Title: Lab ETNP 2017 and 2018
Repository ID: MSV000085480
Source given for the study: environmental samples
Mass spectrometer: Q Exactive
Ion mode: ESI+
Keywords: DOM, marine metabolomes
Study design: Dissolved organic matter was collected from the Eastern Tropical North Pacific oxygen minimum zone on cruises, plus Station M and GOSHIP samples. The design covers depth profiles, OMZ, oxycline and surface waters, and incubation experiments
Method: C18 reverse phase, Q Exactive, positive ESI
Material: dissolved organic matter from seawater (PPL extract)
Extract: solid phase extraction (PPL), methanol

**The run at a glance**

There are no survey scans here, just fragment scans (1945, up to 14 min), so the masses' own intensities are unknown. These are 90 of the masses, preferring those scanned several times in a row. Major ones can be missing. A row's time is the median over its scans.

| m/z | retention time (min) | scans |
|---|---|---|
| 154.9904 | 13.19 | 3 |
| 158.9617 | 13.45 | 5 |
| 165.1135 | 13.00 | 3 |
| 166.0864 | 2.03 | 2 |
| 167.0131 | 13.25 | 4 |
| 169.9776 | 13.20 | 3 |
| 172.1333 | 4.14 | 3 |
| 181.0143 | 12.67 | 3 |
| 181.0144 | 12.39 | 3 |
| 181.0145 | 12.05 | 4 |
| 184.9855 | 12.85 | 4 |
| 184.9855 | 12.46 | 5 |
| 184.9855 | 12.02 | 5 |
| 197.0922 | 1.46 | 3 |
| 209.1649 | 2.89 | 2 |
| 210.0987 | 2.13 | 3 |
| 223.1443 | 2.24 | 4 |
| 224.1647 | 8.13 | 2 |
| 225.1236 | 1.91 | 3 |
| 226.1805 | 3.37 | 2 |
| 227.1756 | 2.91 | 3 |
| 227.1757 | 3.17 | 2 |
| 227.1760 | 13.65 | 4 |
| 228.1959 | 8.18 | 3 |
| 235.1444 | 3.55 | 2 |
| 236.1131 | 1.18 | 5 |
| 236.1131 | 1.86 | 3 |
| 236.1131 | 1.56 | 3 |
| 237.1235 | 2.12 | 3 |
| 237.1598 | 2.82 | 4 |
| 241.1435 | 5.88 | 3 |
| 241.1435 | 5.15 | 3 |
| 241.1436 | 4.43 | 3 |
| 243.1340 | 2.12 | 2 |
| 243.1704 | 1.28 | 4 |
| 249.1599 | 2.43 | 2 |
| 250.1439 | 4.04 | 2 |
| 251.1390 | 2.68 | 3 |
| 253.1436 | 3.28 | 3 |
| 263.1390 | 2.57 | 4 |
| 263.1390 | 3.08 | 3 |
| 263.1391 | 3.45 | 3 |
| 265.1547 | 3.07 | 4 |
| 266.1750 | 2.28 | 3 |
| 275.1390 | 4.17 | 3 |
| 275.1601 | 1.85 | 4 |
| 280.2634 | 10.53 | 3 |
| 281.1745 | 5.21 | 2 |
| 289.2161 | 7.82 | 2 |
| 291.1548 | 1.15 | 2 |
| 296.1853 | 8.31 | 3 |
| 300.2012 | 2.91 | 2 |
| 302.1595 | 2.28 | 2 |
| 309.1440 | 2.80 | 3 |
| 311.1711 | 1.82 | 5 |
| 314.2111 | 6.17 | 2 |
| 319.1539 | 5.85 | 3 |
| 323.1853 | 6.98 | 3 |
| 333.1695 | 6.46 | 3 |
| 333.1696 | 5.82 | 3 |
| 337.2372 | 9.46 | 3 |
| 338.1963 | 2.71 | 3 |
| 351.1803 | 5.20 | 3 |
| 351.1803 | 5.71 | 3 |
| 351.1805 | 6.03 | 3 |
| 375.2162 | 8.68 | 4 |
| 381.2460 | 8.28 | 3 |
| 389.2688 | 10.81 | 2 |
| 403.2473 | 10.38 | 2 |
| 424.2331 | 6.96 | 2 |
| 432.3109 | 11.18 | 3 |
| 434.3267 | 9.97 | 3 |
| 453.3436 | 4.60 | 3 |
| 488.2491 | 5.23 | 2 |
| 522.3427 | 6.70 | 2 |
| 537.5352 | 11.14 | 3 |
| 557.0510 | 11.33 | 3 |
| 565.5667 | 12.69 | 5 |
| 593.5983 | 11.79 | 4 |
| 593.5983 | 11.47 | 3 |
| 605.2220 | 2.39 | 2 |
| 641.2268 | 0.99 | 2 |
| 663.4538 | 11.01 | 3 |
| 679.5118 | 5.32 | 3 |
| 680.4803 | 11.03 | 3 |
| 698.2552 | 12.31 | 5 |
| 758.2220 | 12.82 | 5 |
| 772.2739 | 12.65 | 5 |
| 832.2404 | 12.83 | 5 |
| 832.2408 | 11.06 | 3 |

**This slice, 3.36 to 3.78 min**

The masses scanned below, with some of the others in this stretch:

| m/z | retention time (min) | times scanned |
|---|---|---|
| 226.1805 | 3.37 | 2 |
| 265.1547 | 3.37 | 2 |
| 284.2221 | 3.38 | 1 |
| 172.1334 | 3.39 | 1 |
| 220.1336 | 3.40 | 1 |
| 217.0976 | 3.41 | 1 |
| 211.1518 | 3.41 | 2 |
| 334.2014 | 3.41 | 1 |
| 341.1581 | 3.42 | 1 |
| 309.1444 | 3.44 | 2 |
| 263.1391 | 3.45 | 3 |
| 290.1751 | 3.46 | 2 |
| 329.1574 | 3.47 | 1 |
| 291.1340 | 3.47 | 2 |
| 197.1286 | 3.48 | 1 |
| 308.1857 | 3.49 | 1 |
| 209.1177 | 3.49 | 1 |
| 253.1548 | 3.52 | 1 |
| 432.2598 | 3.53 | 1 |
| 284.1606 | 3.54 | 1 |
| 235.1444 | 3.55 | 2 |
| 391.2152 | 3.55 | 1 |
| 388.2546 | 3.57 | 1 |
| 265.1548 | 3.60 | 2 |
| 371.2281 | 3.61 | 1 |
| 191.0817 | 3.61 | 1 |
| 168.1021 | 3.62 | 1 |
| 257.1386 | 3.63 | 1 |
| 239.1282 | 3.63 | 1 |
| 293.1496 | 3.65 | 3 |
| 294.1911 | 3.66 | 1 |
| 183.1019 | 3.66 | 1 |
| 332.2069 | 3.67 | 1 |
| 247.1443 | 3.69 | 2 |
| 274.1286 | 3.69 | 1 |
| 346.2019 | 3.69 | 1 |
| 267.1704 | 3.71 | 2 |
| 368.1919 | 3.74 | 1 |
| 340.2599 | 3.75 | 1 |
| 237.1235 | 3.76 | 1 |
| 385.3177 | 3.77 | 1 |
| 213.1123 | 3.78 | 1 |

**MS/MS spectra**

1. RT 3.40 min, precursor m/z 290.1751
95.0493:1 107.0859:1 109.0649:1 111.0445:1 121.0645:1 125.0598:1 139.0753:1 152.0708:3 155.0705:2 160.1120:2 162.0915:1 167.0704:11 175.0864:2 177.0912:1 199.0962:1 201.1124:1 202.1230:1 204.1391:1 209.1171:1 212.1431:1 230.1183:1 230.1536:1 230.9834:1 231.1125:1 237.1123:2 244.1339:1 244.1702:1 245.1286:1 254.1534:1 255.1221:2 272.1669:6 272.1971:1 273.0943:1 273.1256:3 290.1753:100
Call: Composition C17H24NO3+; not identified further.
Assigned peaks: m/z 95.0493 C6H7O+; m/z 107.0859 C8H11+; m/z 109.0649 C7H9O+; m/z 111.0445 C6H7O2+; m/z 121.0645 C8H9O+; m/z 125.0598 C7H9O2+; m/z 139.0753 C8H11O2+; m/z 152.0708 C8H10NO2+; m/z 155.0705 C8H11O3+; m/z 160.1120 C11H14N+; m/z 162.0915 C10H12NO+; m/z 167.0704 C9H11O3+; m/z 202.1230 C13H16NO+; m/z 204.1391 C13H18NO+; m/z 209.1171 C12H17O3+; m/z 212.1431 C15H18N+; m/z 230.1183 C14H16NO2+; m/z 230.1536 C15H20NO+; m/z 244.1339 C15H18NO2+; m/z 244.1702 C16H22NO+; m/z 254.1534 C17H20NO+; m/z 290.1753 C17H24NO3+ precursor

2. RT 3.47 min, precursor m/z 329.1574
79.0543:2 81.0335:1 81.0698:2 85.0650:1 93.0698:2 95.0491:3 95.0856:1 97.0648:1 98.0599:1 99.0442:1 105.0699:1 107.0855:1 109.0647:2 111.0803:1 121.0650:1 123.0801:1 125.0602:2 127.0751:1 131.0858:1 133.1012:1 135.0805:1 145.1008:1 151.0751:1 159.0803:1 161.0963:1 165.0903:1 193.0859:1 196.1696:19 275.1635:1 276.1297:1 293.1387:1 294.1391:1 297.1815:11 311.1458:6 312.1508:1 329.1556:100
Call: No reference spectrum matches. No formula scored well. Losses from the precursor: H2O to 311.1458. Small ions: 125.0602 C7H9O2+, 109.0647 C7H9O+, 97.0648 C6H9O+, 95.0491 C6H7O+, 93.0698 C7H9+, 81.0698 C6H9+, 79.0543 C6H7+.

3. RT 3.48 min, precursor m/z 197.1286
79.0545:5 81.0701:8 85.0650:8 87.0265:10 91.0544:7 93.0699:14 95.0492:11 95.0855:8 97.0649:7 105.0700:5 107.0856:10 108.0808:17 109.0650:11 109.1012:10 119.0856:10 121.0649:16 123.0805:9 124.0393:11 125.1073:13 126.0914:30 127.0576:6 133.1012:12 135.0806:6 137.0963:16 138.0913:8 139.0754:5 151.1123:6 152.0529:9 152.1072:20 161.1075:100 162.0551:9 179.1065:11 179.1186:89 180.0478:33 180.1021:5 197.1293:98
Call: Likely formula C10H16N2O2 ([M+H]+, ion C10H17N2O2+).
Assigned peaks: m/z 79.0545 C6H7+; m/z 81.0701 C6H9+; m/z 85.0650 C5H9O+; m/z 91.0544 C7H7+; m/z 93.0699 C7H9+; m/z 95.0492 C6H7O+; m/z 95.0855 C7H11+; m/z 97.0649 C6H9O+; m/z 105.0700 C8H9+; m/z 107.0856 C8H11+; m/z 108.0808 C7H10N+; m/z 109.0650 C7H9O+; m/z 109.1012 C8H13+; m/z 119.0856 C9H11+; m/z 121.0649 C8H9O+; m/z 123.0805 C8H11O+; m/z 124.0393 C6H6NO2+; m/z 125.1073 C7H13N2+; m/z 126.0914 C7H12NO+; m/z 135.0806 C9H11O+; m/z 137.0963 C9H13O+; m/z 138.0913 C8H12NO+; m/z 139.0754 C8H11O2+; m/z 152.1072 C9H14NO+; m/z 161.1075 C10H13N2+; m/z 179.1186 C10H15N2O+; m/z 180.1021 C10H14NO2+; m/z 197.1293 C10H17N2O2+ precursor

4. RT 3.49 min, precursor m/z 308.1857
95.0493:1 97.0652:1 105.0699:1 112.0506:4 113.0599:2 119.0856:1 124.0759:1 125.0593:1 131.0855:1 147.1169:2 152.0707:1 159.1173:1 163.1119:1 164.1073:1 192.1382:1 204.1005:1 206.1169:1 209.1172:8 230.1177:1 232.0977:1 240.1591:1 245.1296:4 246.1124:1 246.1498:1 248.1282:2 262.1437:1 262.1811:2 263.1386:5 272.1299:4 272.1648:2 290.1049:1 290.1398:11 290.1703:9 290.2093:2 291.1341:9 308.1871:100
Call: Tentative composition C17H26NO4+.

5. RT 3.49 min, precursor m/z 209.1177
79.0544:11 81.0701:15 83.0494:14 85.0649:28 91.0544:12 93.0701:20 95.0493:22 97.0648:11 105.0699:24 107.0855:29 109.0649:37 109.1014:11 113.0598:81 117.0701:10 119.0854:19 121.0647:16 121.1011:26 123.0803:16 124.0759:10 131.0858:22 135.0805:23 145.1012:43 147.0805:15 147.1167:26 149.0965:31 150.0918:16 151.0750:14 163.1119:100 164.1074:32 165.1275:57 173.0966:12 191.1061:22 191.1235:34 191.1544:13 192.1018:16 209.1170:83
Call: Composition C12H17O3+; not identified further.
Assigned peaks: m/z 79.0544 C6H7+; m/z 81.0701 C6H9+; m/z 83.0494 C5H7O+; m/z 85.0649 C5H9O+; m/z 91.0544 C7H7+; m/z 93.0701 C7H9+; m/z 95.0493 C6H7O+; m/z 97.0648 C6H9O+; m/z 105.0699 C8H9+; m/z 107.0855 C8H11+; m/z 109.0649 C7H9O+; m/z 109.1014 C8H13+; m/z 113.0598 C6H9O2+; m/z 117.0701 C9H9+; m/z 119.0854 C9H11+; m/z 121.0647 C8H9O+; m/z 123.0803 C8H11O+; m/z 131.0858 C10H11+; m/z 135.0805 C9H11O+; m/z 147.0805 C10H11O+; m/z 147.1167 C11H15+; m/z 149.0965 C10H13O+; m/z 151.0750 C9H11O2+; m/z 163.1119 C11H15O+; m/z 165.1275 C11H17O+; m/z 173.0966 C12H13O+; m/z 191.1061 C12H15O2+; m/z 209.1170 C12H17O3+ precursor

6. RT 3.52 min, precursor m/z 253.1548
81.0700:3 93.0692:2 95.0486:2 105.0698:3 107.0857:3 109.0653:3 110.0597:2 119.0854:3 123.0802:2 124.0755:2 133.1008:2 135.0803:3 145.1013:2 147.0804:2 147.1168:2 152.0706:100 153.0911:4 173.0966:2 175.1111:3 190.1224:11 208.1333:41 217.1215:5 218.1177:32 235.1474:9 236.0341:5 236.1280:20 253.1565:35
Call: Tentative composition C13H21N2O3+.
Assigned peaks: m/z 152.0706 C8H10NO2+; m/z 190.1224 C12H16NO+; m/z 208.1333 C12H18NO2+; m/z 218.1177 C13H16NO2+; m/z 236.1280 C13H18NO3+; m/z 253.1565 C13H21N2O3+ precursor

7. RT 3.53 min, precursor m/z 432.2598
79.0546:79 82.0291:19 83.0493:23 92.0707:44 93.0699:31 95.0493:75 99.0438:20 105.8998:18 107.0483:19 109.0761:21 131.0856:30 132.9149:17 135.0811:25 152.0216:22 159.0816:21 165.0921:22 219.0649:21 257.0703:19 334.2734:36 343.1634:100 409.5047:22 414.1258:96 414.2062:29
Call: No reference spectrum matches. No formula scored well. Small ions: 135.0811 C9H11O+, 131.0856 C10H11+, 109.0761 C6H9N2+, 99.0438 C5H7O2+, 95.0493 C6H7O+, 93.0699 C7H9+, 92.0707 C3H10NO2+, 83.0493 C5H7O+, 82.0291 C4H4NO+, 79.0546 C6H7+.

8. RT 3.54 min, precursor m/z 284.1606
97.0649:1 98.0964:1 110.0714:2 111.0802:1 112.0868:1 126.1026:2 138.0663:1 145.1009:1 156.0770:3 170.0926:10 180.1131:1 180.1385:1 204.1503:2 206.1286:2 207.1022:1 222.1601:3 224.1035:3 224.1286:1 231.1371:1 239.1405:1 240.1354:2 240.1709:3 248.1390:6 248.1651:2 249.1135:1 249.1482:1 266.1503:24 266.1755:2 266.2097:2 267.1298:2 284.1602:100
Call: Tentative composition C13H22N3O4+.
Assigned peaks: m/z 97.0649 C6H9O+; m/z 110.0714 C5H8N3+; m/z 111.0802 C7H11O+; m/z 112.0868 C5H10N3+; m/z 126.1026 C6H12N3+; m/z 156.0770 C6H10N3O2+; m/z 170.0926 C7H12N3O2+; m/z 204.1503 C12H18N3+; m/z 206.1286 C11H16N3O+; m/z 207.1022 C12H15O3+; m/z 222.1601 C12H20N3O+; m/z 224.1035 C10H14N3O3+; m/z 224.1286 C12H18NO3+; m/z 240.1709 C12H22N3O2+; m/z 248.1390 C13H18N3O2+; m/z 266.1503 C13H20N3O3+; m/z 284.1602 C13H22N3O4+ precursor

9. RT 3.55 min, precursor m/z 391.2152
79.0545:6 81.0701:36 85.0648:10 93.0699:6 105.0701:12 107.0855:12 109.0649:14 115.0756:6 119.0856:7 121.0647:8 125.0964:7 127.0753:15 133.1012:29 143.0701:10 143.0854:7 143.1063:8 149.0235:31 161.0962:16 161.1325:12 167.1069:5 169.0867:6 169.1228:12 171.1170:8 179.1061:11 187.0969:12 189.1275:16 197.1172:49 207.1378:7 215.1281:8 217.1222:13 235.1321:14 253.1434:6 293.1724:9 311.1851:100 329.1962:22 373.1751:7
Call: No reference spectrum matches. Formula candidates: C19H35O6S+, score 0.21. Small ions: 171.1170 C13H15+, 169.1228 C10H17O2+, 167.1069 C10H15O2+, 161.1325 C12H17+, 143.0854 C11H11+, 143.0701 C7H11O3+, 127.0753 C7H11O2+, 125.0964 C8H13O+, 121.0647 C8H9O+, 119.0856 C9H11+, 115.0756 C6H11O2+, 109.0649 C7H9O+, 107.0855 C8H11+, 105.0701 C8H9+, 93.0699 C7H9+, 85.0648 C5H9O+, 81.0701 C6H9+, 79.0545 C6H7+.

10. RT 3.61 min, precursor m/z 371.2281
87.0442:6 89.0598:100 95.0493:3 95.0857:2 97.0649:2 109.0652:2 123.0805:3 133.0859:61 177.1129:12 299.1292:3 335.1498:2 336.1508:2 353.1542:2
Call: [M+H]+ of C16H34O9, probably Octaethylene glycol, OCCOCCOCCOCCOCCOCCOCCOCCO.
Assigned peaks: m/z 87.0442 C4H7O2+; m/z 89.0598 C4H9O2+ (piece *CCOCCO); m/z 177.1129 C8H17O4+ (piece *CCOCCOCCOCCO)
Structure candidates for C16H34O9 [M+H]+, most likely first: Octaethylene glycol, OCCOCCOCCOCCOCCOCCOCCOCCO 89%; other 11%

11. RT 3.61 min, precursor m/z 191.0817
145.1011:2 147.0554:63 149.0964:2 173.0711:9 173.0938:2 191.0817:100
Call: Composition C10H11N2O2+; not identified further.
Assigned peaks: m/z 147.0554 C8H7N2O+; m/z 173.0711 C10H9N2O+; m/z 191.0817 C10H11N2O2+ precursor

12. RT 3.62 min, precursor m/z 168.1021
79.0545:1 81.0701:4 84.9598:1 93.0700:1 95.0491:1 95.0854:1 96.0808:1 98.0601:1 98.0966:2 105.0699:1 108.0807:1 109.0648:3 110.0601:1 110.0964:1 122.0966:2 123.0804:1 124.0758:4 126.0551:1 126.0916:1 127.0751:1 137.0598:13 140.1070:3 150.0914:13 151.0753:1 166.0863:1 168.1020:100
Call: Likely formula C9H13NO2 ([M+H]+, ion C9H14NO2+).
Assigned peaks: m/z 79.0545 C6H7+; m/z 81.0701 C6H9+; m/z 93.0700 C7H9+; m/z 95.0491 C6H7O+; m/z 95.0854 C7H11+; m/z 96.0808 C6H10N+; m/z 98.0601 C5H8NO+; m/z 98.0966 C6H12N+; m/z 105.0699 C8H9+; m/z 108.0807 C7H10N+; m/z 109.0648 C7H9O+; m/z 110.0601 C6H8NO+; m/z 110.0964 C7H12N+; m/z 122.0966 C8H12N+; m/z 123.0804 C8H11O+; m/z 124.0758 C7H10NO+; m/z 126.0551 C6H8NO2+; m/z 126.0916 C7H12NO+; m/z 137.0598 C8H9O2+; m/z 140.1070 C8H14NO+; m/z 150.0914 C9H12NO+; m/z 151.0753 C9H11O2+; m/z 168.1020 C9H14NO2+ precursor

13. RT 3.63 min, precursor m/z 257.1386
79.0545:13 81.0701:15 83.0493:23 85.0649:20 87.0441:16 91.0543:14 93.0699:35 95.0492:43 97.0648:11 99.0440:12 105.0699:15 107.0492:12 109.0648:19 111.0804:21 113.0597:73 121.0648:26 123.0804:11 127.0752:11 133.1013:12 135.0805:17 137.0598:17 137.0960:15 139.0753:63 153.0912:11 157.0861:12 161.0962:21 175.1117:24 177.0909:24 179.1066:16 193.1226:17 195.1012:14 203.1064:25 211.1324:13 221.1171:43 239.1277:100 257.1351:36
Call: Composition C13H21O5+; not identified further.
Assigned peaks: m/z 79.0545 C6H7+; m/z 81.0701 C6H9+; m/z 83.0493 C5H7O+; m/z 85.0649 C5H9O+; m/z 87.0441 C4H7O2+; m/z 91.0543 C7H7+; m/z 93.0699 C7H9+; m/z 95.0492 C6H7O+; m/z 97.0648 C6H9O+; m/z 99.0440 C5H7O2+; m/z 105.0699 C8H9+; m/z 107.0492 C7H7O+; m/z 109.0648 C7H9O+; m/z 111.0804 C7H11O+; m/z 113.0597 C6H9O2+; m/z 121.0648 C8H9O+; m/z 123.0804 C8H11O+; m/z 127.0752 C7H11O2+; m/z 135.0805 C9H11O+; m/z 137.0598 C8H9O2+; m/z 137.0960 C9H13O+; m/z 139.0753 C8H11O2+; m/z 153.0912 C9H13O2+; m/z 157.0861 C8H13O3+; m/z 161.0962 C11H13O+; m/z 175.1117 C12H15O+; m/z 177.0909 C11H13O2+; m/z 179.1066 C11H15O2+; m/z 193.1226 C12H17O2+; m/z 195.1012 C11H15O3+; m/z 203.1064 C13H15O2+; m/z 211.1324 C12H19O3+; m/z 221.1171 C13H17O3+; m/z 239.1277 C13H19O4+

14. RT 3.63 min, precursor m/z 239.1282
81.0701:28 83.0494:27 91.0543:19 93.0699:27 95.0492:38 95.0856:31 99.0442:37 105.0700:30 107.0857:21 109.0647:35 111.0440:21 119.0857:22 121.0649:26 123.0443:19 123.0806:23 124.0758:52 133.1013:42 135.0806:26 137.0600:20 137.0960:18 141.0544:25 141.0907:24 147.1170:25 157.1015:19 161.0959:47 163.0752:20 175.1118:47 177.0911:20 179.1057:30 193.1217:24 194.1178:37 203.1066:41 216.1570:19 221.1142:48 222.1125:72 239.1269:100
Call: Composition C13H19O4+; not identified further.
Assigned peaks: m/z 81.0701 C6H9+; m/z 83.0494 C5H7O+; m/z 91.0543 C7H7+; m/z 93.0699 C7H9+; m/z 95.0492 C6H7O+; m/z 95.0856 C7H11+; m/z 99.0442 C5H7O2+; m/z 105.0700 C8H9+; m/z 107.0857 C8H11+; m/z 109.0647 C7H9O+; m/z 111.0440 C6H7O2+; m/z 119.0857 C9H11+; m/z 121.0649 C8H9O+; m/z 123.0443 C7H7O2+; m/z 123.0806 C8H11O+; m/z 135.0806 C9H11O+; m/z 137.0600 C8H9O2+; m/z 137.0960 C9H13O+; m/z 141.0544 C7H9O3+; m/z 141.0907 C8H13O2+; m/z 147.1170 C11H15+; m/z 157.1015 C12H13+; m/z 161.0959 C11H13O+; m/z 163.0752 C10H11O2+; m/z 175.1118 C12H15O+; m/z 177.0911 C11H13O2+; m/z 179.1057 C11H15O2+; m/z 193.1217 C12H17O2+; m/z 203.1066 C13H15O2+; m/z 239.1269 C13H19O4+ precursor

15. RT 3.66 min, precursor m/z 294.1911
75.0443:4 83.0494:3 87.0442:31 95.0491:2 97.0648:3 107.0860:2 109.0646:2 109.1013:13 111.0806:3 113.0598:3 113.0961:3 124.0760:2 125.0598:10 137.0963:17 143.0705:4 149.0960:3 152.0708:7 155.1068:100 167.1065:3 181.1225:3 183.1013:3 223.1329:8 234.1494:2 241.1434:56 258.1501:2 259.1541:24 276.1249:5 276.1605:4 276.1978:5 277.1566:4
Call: Tentative composition C13H28NO6+.
Assigned peaks: m/z 87.0442 C4H7O2+; m/z 109.1013 C8H13+; m/z 125.0598 C7H9O2+; m/z 137.0963 C9H13O+; m/z 152.0708 C8H10NO2+; m/z 155.1068 C9H15O2+; m/z 223.1329 C13H19O3+; m/z 241.1434 C13H21O4+; m/z 259.1541 C13H23O5+

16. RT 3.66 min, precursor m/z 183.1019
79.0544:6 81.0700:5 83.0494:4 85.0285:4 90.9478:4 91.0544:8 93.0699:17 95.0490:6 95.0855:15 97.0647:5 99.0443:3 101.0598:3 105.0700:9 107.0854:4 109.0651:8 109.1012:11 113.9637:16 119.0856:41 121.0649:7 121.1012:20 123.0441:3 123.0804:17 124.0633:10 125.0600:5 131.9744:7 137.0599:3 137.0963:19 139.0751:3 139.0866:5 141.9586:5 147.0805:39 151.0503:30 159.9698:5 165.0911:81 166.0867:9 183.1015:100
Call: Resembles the [M+H]+ spectrum of Loliolide (CC1(C)CC(O)CC2(C)OC(=O)C=C12, m/z 197.1172); the precursor differs by -CH2. (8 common, 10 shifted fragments) So [M+H]+ of C10H14O3. The link is tentative.
Assigned peaks: m/z 79.0544 C6H7+; m/z 81.0700 C6H9+; m/z 83.0494 C5H7O+; m/z 85.0285 C4H5O2+; m/z 91.0544 C7H7+; m/z 93.0699 C7H9+; m/z 95.0490 C6H7O+; m/z 95.0855 C7H11+; m/z 99.0443 C5H7O2+; m/z 105.0700 C8H9+; m/z 107.0854 C8H11+; m/z 109.0651 C7H9O+; m/z 109.1012 C8H13+; m/z 119.0856 C9H11+; m/z 121.0649 C8H9O+; m/z 123.0441 C7H7O2+; m/z 123.0804 C8H11O+; m/z 137.0599 C8H9O2+; m/z 137.0963 C9H13O+; m/z 147.0805 C10H11O+; m/z 165.0911 C10H13O2+; m/z 183.1015 C10H15O3+ precursor

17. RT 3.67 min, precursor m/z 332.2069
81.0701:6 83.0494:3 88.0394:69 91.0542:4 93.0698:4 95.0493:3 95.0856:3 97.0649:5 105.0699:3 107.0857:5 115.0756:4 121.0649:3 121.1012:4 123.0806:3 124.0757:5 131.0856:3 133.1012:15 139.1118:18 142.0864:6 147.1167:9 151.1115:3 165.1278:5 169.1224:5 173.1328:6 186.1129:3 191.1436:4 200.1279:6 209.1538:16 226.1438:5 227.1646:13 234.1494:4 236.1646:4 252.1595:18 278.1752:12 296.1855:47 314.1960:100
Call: Likely formula C16H29NO6 ([M+H]+, ion C16H30NO6+).
Assigned peaks: m/z 81.0701 C6H9+; m/z 88.0394 C3H6NO2+; m/z 97.0649 C6H9O+; m/z 107.0857 C8H11+; m/z 115.0756 C6H11O2+; m/z 124.0757 C7H10NO+; m/z 139.1118 C9H15O+; m/z 142.0864 C7H12NO2+; m/z 147.1167 C11H15+; m/z 165.1278 C11H17O+; m/z 169.1224 C10H17O2+; m/z 173.1328 C13H17+; m/z 191.1436 C13H19O+; m/z 200.1279 C10H18NO3+; m/z 209.1538 C13H21O2+; m/z 226.1438 C12H20NO3+; m/z 227.1646 C13H23O3+; m/z 236.1646 C14H22NO2+; m/z 252.1595 C14H22NO3+; m/z 278.1752 C16H24NO3+; m/z 296.1855 C16H26NO4+; m/z 314.1960 C16H28NO5+

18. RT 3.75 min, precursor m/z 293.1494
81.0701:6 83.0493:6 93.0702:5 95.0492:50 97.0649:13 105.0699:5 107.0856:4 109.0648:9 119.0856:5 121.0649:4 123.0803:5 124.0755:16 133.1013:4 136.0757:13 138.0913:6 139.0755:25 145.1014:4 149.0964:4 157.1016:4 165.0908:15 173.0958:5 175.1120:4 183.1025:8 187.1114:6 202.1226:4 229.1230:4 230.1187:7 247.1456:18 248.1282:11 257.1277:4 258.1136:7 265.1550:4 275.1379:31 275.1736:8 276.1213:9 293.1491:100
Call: Composition C15H21N2O4+; not identified further.
Assigned peaks: m/z 81.0701 C6H9+; m/z 83.0493 C5H7O+; m/z 93.0702 C7H9+; m/z 95.0492 C6H7O+; m/z 97.0649 C6H9O+; m/z 105.0699 C8H9+; m/z 107.0856 C8H11+; m/z 109.0648 C7H9O+; m/z 119.0856 C9H11+; m/z 121.0649 C8H9O+; m/z 123.0803 C8H11O+; m/z 124.0755 C7H10NO+; m/z 136.0757 C8H10NO+; m/z 138.0913 C8H12NO+; m/z 139.0755 C8H11O2+; m/z 149.0964 C10H13O+; m/z 157.1016 C12H13+; m/z 165.0908 C10H13O2+; m/z 173.0958 C12H13O+; m/z 175.1120 C12H15O+; m/z 183.1025 C10H15O3+; m/z 187.1114 C13H15O+; m/z 202.1226 C13H16NO+; m/z 248.1282 C14H18NO3+; m/z 257.1277 C15H17N2O2+; m/z 265.1550 C14H21N2O3+; m/z 275.1379 C15H19N2O3+; m/z 293.1491 C15H21N2O4+ precursor

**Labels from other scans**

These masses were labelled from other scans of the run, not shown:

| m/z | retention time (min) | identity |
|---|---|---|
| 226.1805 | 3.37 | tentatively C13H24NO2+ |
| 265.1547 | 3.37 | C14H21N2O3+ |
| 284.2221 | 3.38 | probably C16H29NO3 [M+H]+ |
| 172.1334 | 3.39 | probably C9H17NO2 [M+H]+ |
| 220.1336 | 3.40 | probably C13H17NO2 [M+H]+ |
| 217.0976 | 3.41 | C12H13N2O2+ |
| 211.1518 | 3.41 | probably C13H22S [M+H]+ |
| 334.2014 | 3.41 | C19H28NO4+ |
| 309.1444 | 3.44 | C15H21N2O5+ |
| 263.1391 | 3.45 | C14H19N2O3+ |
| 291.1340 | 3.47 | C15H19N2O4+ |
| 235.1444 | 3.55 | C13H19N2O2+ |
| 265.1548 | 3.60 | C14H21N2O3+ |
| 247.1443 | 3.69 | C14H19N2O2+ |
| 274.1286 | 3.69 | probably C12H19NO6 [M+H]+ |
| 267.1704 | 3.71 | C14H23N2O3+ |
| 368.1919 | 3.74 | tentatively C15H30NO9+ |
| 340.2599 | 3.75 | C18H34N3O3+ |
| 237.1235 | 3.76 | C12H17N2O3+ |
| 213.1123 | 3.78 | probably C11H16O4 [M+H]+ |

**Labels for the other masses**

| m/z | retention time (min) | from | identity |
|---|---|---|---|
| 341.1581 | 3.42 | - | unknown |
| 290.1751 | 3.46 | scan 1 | C17H24NO3+ |
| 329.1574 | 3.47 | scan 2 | unknown |
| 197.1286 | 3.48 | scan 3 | probably C10H16N2O2 [M+H]+ |
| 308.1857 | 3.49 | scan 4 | tentatively C17H26NO4+ |
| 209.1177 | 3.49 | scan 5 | C12H17O3+ |
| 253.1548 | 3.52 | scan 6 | tentatively C13H21N2O3+ |
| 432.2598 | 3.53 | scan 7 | unknown |
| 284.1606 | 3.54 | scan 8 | tentatively C13H22N3O4+ |
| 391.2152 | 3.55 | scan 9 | unknown |
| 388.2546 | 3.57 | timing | probably [M+NH4]+ of the molecule that gives 371.2281 (likely Octaethylene glycol), usually a lab contaminant |
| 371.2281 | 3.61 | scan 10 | likely Octaethylene glycol, C16H34O9 [M+H]+, usually a lab contaminant |
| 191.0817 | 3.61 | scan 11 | C10H11N2O2+ |
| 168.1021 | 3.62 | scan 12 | probably C9H13NO2 [M+H]+ |
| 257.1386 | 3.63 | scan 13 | C13H21O5+ |
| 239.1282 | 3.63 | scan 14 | C13H19O4+ |
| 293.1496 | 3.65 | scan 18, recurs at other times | C15H21N2O4+ (perhaps background, or a peak's tail) |
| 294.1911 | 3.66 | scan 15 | tentatively C13H28NO6+ |
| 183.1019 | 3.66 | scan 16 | probably C10H14O3 [M+H]+ |
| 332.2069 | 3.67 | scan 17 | probably C16H29NO6 [M+H]+ |
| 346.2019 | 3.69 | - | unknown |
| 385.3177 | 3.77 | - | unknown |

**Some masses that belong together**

- At 3.61 min, 2 masses probably come from one molecule, likely Octaethylene glycol (C16H34O9), usually a lab contaminant: 371.2281 [M+H]+ and 388.2546 [M+NH4]+.